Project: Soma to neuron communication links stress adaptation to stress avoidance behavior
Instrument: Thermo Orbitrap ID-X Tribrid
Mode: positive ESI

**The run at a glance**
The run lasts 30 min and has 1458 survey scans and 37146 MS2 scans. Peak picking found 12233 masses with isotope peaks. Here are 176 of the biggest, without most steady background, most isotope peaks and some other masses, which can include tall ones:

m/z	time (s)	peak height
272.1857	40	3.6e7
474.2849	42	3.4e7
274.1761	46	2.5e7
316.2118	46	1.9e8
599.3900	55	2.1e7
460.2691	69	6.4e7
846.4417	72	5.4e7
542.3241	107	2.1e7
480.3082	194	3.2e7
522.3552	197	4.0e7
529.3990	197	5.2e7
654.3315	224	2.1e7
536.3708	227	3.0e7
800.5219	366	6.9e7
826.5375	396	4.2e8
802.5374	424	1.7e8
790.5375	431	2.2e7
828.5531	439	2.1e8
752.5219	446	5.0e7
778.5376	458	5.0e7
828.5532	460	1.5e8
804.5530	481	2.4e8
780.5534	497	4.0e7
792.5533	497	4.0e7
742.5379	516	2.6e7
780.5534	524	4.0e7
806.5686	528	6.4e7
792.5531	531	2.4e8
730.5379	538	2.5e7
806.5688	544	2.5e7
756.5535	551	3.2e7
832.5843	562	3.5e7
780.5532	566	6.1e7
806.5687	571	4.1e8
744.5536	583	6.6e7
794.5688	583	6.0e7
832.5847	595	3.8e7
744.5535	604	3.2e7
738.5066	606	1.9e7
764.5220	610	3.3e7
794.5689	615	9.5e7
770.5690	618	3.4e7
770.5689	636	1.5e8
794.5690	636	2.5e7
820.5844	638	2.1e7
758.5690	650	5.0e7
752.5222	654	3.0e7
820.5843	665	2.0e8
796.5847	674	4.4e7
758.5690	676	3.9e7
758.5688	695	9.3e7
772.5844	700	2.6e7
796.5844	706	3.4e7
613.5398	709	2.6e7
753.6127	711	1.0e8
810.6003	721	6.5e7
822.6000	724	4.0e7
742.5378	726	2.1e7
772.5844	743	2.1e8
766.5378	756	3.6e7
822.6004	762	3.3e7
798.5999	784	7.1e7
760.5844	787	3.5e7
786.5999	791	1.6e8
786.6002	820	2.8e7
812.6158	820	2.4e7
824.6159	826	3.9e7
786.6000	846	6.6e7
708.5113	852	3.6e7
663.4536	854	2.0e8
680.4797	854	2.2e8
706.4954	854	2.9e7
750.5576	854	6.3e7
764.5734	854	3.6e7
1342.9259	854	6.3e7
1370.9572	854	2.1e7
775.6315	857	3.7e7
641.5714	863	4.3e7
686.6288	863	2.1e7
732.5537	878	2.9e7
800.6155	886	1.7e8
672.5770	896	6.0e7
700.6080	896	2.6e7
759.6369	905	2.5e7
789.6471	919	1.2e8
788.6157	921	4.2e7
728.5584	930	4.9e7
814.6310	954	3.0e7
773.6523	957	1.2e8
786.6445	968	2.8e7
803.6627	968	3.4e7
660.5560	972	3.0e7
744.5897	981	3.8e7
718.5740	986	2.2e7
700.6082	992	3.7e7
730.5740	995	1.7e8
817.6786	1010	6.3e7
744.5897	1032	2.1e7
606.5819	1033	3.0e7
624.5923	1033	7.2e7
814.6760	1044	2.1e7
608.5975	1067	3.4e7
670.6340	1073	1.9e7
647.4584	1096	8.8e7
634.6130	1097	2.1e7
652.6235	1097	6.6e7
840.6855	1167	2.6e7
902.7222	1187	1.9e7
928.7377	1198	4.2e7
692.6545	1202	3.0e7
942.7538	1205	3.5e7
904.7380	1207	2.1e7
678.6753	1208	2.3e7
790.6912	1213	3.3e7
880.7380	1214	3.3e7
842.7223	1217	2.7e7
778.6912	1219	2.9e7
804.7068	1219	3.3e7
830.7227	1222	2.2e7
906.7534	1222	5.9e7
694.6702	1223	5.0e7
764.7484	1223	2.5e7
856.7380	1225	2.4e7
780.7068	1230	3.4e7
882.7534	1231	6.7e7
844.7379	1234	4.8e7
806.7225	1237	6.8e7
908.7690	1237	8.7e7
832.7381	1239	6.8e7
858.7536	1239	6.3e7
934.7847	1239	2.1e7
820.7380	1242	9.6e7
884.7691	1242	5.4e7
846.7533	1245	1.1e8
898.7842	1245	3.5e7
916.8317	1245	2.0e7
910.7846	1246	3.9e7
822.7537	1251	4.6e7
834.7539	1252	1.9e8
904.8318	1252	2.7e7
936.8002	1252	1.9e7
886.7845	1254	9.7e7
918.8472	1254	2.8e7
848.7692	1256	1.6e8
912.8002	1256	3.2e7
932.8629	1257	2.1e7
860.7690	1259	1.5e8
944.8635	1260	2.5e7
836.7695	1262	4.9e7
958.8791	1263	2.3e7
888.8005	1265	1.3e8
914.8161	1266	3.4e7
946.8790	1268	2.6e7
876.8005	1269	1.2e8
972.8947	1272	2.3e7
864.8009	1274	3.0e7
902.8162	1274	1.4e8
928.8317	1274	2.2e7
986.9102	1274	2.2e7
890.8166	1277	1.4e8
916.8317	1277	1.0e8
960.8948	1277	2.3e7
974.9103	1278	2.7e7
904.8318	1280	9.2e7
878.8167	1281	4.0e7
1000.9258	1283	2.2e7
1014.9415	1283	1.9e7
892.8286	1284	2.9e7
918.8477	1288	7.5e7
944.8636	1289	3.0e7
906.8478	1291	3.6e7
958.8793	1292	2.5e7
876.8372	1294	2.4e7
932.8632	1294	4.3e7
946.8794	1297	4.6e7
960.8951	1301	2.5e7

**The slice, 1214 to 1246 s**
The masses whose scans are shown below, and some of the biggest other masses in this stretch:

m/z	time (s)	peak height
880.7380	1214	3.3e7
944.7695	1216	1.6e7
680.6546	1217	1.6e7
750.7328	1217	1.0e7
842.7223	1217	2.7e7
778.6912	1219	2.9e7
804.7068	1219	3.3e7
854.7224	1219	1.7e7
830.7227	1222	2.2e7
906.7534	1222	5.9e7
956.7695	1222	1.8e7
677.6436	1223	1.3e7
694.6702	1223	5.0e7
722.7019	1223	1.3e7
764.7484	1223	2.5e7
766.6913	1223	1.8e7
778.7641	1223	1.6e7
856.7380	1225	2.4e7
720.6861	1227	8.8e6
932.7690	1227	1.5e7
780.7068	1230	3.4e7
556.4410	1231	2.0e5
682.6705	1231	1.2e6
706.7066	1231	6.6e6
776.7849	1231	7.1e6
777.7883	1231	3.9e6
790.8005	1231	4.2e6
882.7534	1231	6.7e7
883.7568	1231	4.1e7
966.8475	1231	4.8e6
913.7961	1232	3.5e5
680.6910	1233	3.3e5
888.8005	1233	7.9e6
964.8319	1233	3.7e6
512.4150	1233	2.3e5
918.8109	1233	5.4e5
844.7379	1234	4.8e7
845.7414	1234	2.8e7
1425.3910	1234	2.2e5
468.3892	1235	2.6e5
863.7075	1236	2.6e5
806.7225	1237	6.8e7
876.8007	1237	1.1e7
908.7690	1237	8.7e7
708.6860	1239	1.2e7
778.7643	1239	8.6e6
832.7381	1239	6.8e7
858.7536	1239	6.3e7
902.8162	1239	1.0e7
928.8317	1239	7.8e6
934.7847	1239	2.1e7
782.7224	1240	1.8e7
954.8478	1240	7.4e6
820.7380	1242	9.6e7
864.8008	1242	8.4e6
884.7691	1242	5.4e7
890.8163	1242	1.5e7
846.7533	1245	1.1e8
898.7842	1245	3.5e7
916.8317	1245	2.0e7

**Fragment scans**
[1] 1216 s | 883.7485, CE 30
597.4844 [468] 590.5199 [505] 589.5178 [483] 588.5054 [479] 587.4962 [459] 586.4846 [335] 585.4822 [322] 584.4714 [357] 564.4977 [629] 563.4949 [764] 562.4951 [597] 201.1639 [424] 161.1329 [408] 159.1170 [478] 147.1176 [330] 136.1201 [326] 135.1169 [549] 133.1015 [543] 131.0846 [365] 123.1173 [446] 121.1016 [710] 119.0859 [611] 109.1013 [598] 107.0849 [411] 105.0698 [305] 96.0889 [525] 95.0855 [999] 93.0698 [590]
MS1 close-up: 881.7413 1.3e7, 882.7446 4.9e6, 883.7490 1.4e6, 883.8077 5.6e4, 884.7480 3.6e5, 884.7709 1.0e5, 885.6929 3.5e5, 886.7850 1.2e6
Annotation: Composition C55H99N2O6+; not identified further. Another ion of the same compound would help confirm this.
Assigned peaks:
589.5178: C38H69O4+
585.4822: C33H65N2O6+
564.4977: C35H66NO4+
562.4951: C36H66O4+•
201.1639: C15H21+
161.1329: C12H17+
159.1170: C12H15+
135.1169: C10H15+
133.1015: C10H13+
131.0846: C10H11+
123.1173: C9H15+
121.1016: C9H13+
119.0859: C9H11+
109.1013: C8H13+
107.0849: C8H11+
105.0698: C8H9+
95.0855: C7H11+
93.0698: C7H9+

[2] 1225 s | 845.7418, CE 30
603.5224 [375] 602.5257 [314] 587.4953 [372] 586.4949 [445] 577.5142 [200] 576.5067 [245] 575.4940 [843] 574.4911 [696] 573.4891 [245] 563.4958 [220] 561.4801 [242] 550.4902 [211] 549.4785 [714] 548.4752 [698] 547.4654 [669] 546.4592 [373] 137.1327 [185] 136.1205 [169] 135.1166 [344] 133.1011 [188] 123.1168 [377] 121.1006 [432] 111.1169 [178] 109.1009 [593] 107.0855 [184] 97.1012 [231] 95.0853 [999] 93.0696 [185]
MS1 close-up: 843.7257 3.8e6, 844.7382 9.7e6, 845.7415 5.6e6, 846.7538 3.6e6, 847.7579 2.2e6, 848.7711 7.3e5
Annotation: Composition C53H98NO6+; not identified further. The selected precursor is its M+1 isotope peak.

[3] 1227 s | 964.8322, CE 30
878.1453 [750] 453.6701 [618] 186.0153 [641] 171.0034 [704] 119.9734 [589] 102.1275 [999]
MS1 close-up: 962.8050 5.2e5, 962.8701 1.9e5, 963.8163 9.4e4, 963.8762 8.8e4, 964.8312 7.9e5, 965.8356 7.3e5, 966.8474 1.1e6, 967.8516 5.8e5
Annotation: Ion formula probably C62H110NO6+. Some main peaks are unassigned, so the spectrum may be mixed.

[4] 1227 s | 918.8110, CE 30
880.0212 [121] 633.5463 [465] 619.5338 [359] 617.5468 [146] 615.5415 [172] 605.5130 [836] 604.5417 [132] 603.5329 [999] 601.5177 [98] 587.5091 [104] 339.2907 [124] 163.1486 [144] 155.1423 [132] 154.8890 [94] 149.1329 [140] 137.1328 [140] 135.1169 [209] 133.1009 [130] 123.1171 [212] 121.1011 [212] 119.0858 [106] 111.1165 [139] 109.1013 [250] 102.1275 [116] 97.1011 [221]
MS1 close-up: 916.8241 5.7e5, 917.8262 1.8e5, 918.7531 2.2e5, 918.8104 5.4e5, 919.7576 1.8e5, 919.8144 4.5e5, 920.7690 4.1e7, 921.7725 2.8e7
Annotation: Ion formula probably C57H108NO7+.
Assigned peaks:
605.5130: C38H69O5+
604.5417: C39H72O4+•
603.5329: C39H71O4+
601.5177: C39H69O4+
339.2907: C24H37N+•
163.1486: C12H19+
155.1423: C10H19O+
149.1329: C11H17+
137.1328: C10H17+
135.1169: C10H15+
133.1009: C10H13+
123.1171: C9H15+
121.1011: C9H13+
119.0858: C9H11+
111.1165: C8H15+
109.1013: C8H13+
97.1011: C7H13+

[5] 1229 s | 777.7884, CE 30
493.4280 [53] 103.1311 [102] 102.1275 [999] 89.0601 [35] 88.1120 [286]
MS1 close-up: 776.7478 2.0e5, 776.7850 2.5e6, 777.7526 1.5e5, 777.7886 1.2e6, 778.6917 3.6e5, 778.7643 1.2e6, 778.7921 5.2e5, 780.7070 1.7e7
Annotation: Low-mass fragments fit 102.1275 C6H16N+, 88.1120 C5H14N+. No confident formula. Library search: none.

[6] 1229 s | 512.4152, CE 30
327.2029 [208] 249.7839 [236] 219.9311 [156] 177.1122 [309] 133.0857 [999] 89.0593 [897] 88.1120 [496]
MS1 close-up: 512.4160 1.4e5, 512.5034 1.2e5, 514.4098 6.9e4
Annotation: Composition C26H58NO8+; not identified further.
Assigned peaks:
177.1122: C8H17O4+
133.0857: C6H13O3+
89.0593: C4H9O2+

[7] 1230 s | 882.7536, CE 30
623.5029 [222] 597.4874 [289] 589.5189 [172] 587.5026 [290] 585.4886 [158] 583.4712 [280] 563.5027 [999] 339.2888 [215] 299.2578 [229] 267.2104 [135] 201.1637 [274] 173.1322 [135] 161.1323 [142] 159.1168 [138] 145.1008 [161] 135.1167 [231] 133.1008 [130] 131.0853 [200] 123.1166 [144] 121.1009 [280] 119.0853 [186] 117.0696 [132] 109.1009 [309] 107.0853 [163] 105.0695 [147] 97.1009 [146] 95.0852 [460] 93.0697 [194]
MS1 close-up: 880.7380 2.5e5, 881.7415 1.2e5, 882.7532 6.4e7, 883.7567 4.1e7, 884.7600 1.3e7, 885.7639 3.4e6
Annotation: Level 3: TG 53:6 | C56H96O6 | [M+NH4]+. Sum composition; the individual chains are not resolved.
Assigned peaks:
623.5029: C41H67O4+
597.4874: C39H65O4+
589.5189: C38H69O4+
587.5026: C38H67O4+
583.4712: C38H63O4+
563.5027: C36H67O4+
339.2888: C21H39O3+
299.2578: C18H35O3+
267.2104: C20H27+
201.1637: C15H21+
173.1322: C13H17+
161.1323: C12H17+
159.1168: C12H15+
145.1008: C11H13+
135.1167: C10H15+
133.1008: C10H13+
131.0853: C10H11+
123.1166: C9H15+
121.1009: C9H13+
119.0853: C9H11+
117.0696: C9H9+
109.1009: C8H13+
107.0853: C8H11+
105.0695: C8H9+
97.1009: C7H13+
95.0852: C7H11+
93.0697: C7H9+

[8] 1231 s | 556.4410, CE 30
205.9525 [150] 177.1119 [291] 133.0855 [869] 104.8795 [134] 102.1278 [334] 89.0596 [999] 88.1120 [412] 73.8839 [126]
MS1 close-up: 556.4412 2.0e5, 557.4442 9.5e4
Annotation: Composition C28H62NO9+; not identified further. Likely class: Organooxygen compounds.
Assigned peaks:
177.1119: C8H17O4+
133.0855: C6H13O3+
89.0596: C4H9O2+

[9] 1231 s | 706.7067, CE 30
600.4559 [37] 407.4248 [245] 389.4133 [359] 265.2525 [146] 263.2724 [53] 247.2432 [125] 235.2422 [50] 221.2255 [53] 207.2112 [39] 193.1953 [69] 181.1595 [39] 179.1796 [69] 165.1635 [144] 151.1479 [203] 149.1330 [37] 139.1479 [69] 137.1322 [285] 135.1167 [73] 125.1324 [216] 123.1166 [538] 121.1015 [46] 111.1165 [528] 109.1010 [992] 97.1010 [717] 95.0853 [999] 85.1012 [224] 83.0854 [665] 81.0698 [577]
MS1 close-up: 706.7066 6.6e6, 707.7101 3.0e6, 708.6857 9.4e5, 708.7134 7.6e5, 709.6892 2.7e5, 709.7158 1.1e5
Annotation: Likely formula C46H88O3 ([M+NH4]+, ion C46H92NO3+).
Assigned peaks:
407.4248: C28H55O+
389.4133: C28H53+
265.2525: C18H33O+
263.2724: C19H35+
235.2422: C17H31+
221.2255: C16H29+
193.1953: C14H25+
179.1796: C13H23+
165.1635: C12H21+
151.1479: C11H19+
139.1479: C10H19+
137.1322: C10H17+
135.1167: C10H15+
125.1324: C9H17+
123.1166: C9H15+
121.1015: C9H13+
111.1165: C8H15+
109.1010: C8H13+
97.1010: C7H13+
95.0853: C7H11+
85.1012: C6H13+
83.0854: C6H11+
81.0698: C6H9+

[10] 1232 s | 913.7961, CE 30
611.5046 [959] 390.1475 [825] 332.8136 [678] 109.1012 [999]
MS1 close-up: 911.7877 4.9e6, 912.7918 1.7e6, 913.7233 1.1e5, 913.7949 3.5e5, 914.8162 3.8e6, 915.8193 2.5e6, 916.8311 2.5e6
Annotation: Composition C57H105N2O6+; not identified further. Another ion of the same compound would help confirm this.

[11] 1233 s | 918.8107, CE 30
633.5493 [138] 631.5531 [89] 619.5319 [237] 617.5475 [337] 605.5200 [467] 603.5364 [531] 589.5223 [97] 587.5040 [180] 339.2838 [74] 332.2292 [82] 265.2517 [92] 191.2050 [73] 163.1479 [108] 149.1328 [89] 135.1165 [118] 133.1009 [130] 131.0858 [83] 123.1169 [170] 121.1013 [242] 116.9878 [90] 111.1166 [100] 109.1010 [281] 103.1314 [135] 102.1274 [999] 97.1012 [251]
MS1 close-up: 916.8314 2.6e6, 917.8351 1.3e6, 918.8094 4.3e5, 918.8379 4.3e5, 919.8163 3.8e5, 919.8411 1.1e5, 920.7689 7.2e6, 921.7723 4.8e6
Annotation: Composition C57H108NO7+; not identified further. Likely class: Glycerolipids.
Assigned peaks:
617.5475: C40H73O4+
265.2517: C18H33O+
163.1479: C12H19+
149.1328: C11H17+
135.1165: C10H15+
133.1009: C10H13+
131.0858: C10H11+
123.1169: C9H15+
121.1013: C9H13+
111.1166: C8H15+
109.1010: C8H13+
97.1012: C7H13+

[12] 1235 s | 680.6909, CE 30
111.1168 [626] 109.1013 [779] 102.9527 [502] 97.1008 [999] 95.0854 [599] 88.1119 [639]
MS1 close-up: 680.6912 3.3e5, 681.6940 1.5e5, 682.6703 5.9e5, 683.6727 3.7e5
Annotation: Formula only (level 4): ion C44H90NO3+; adduct uncertain.
Assigned peaks:
111.1168: C8H15+
109.1013: C8H13+
97.1008: C7H13+
95.0854: C7H11+

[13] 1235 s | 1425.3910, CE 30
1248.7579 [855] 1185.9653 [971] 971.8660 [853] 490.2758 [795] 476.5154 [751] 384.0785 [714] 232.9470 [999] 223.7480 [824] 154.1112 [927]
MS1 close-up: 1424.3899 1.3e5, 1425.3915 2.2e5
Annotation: Likely siloxane background ion. This scan alone may not settle the call.

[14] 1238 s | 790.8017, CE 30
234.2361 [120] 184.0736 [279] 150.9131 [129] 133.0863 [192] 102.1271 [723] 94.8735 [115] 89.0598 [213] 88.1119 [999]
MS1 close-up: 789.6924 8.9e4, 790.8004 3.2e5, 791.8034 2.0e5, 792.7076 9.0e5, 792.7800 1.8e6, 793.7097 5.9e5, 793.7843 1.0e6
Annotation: Low-mass fragments fit 102.1271 C6H16N+, 89.0598 C4H9O2+, 88.1119 C5H14N+. Possible markers: 89.0598 (polyethylene glycol unit). No confident formula. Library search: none.

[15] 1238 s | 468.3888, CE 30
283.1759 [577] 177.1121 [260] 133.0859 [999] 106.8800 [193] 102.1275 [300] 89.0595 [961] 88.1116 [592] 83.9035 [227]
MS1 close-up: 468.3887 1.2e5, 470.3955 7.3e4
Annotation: Ion formula probably C24H54NO7+. Likely class: Organooxygen compounds.

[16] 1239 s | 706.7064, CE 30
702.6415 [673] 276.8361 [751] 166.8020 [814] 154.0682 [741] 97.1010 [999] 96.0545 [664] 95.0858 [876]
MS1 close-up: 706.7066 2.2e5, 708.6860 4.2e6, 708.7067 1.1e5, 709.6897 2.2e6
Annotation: Ion formula probably C46H92NO3+. This scan alone may not settle the call. Some main peaks are unassigned, so the spectrum may be mixed.

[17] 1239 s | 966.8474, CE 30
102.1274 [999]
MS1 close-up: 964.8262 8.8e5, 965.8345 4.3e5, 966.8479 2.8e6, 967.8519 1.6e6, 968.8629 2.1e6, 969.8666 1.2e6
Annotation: Ion formula probably C62H112NO6+.

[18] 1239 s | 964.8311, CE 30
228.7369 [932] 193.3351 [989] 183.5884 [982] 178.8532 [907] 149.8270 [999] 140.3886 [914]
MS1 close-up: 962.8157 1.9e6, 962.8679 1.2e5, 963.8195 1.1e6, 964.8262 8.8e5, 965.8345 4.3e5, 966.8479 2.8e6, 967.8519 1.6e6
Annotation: Ion formula probably C62H110NO6+. This scan alone may not settle the call. Some main peaks are unassigned, so the spectrum may be mixed.

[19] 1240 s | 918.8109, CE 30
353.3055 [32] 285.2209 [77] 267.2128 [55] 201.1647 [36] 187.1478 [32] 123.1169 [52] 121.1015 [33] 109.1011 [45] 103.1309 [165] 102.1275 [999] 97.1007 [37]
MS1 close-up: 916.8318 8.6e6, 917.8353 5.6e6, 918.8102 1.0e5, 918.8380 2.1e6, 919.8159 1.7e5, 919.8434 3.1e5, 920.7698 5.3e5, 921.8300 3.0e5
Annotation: Low-mass fragments fit 123.1169 C9H15+, 102.1275 C6H16N+. No confident formula. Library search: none. The spectrum may be mixed.

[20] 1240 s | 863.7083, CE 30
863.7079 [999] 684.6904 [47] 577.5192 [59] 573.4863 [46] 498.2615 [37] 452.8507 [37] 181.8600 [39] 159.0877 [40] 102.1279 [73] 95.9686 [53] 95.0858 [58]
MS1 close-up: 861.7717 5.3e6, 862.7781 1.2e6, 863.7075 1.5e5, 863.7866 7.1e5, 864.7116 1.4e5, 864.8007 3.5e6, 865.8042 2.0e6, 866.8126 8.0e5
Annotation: Ion formula probably C54H96NaO6+. Another ion of the same compound would help confirm this. The spectrum may be mixed.

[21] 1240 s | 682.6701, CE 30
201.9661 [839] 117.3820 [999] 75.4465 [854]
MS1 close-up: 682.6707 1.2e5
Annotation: Ion formula probably C43H88NO4+. This scan alone may not settle the call. Some main peaks are unassigned, so the spectrum may be mixed.

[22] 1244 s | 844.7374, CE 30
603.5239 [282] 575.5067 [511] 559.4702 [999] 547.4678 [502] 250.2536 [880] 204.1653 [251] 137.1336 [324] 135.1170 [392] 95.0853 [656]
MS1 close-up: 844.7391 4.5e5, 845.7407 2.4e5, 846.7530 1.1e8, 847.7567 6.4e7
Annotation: Likely formula C53H94O6 ([M+NH4]+, ion C53H98NO6+).

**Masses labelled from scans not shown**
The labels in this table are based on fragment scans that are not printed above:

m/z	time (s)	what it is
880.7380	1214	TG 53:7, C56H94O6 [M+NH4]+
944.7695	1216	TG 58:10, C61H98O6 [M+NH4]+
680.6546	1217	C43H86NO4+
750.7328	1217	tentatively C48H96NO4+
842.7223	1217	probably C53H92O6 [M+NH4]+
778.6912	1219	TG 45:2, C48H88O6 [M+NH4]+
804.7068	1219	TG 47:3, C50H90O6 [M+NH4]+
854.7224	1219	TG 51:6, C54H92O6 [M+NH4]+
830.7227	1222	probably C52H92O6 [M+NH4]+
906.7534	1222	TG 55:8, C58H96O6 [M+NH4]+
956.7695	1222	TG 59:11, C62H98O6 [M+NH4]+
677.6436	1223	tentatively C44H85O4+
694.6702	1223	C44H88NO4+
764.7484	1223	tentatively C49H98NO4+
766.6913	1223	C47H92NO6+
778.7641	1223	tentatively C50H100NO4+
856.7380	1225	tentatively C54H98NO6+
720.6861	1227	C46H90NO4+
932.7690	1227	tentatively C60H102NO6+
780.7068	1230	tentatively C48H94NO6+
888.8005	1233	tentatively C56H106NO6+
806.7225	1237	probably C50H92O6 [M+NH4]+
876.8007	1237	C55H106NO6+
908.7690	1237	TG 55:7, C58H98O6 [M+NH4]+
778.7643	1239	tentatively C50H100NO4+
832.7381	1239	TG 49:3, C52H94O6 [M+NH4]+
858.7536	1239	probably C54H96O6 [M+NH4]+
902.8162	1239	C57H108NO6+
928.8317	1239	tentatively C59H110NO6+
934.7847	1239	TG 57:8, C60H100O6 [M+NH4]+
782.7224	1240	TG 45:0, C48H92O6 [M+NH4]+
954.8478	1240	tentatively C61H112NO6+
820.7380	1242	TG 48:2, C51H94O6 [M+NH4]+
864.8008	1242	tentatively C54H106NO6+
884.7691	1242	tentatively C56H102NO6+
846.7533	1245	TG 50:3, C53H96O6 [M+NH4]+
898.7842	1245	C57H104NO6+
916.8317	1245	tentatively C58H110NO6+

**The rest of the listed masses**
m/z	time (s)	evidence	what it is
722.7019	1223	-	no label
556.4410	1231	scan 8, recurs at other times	C28H62NO9+ (perhaps background, or a peak's tail)
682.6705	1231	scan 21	tentatively C43H88NO4+ (the spectrum may be mixed)
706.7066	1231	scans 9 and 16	probably C46H88O3 [M+NH4]+
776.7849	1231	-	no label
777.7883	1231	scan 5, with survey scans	probably an isotope peak of 776.7849
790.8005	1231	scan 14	no label
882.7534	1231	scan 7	TG 53:6, C56H96O6 [M+NH4]+
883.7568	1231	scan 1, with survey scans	probably an isotope peak of 882.7534, and not the ion that its scan alone suggests
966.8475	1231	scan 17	tentatively C62H112NO6+
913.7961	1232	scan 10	probably C57H105N2O6+
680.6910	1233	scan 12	C44H90NO3+
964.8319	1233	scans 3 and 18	tentatively C62H110NO6+ (the spectrum may be mixed)
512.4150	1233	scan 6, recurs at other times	C26H58NO8+ (perhaps background, or a peak's tail)
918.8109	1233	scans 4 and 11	tentatively C57H108NO7+
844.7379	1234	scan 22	probably C53H94O6 [M+NH4]+
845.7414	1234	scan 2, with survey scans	probably an isotope peak of 844.7379
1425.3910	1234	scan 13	probably a siloxane background ion
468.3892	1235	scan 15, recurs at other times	tentatively C24H54NO7+ (perhaps background, or a peak's tail)
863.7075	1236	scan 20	tentatively C54H96NaO6+ (the spectrum may be mixed)
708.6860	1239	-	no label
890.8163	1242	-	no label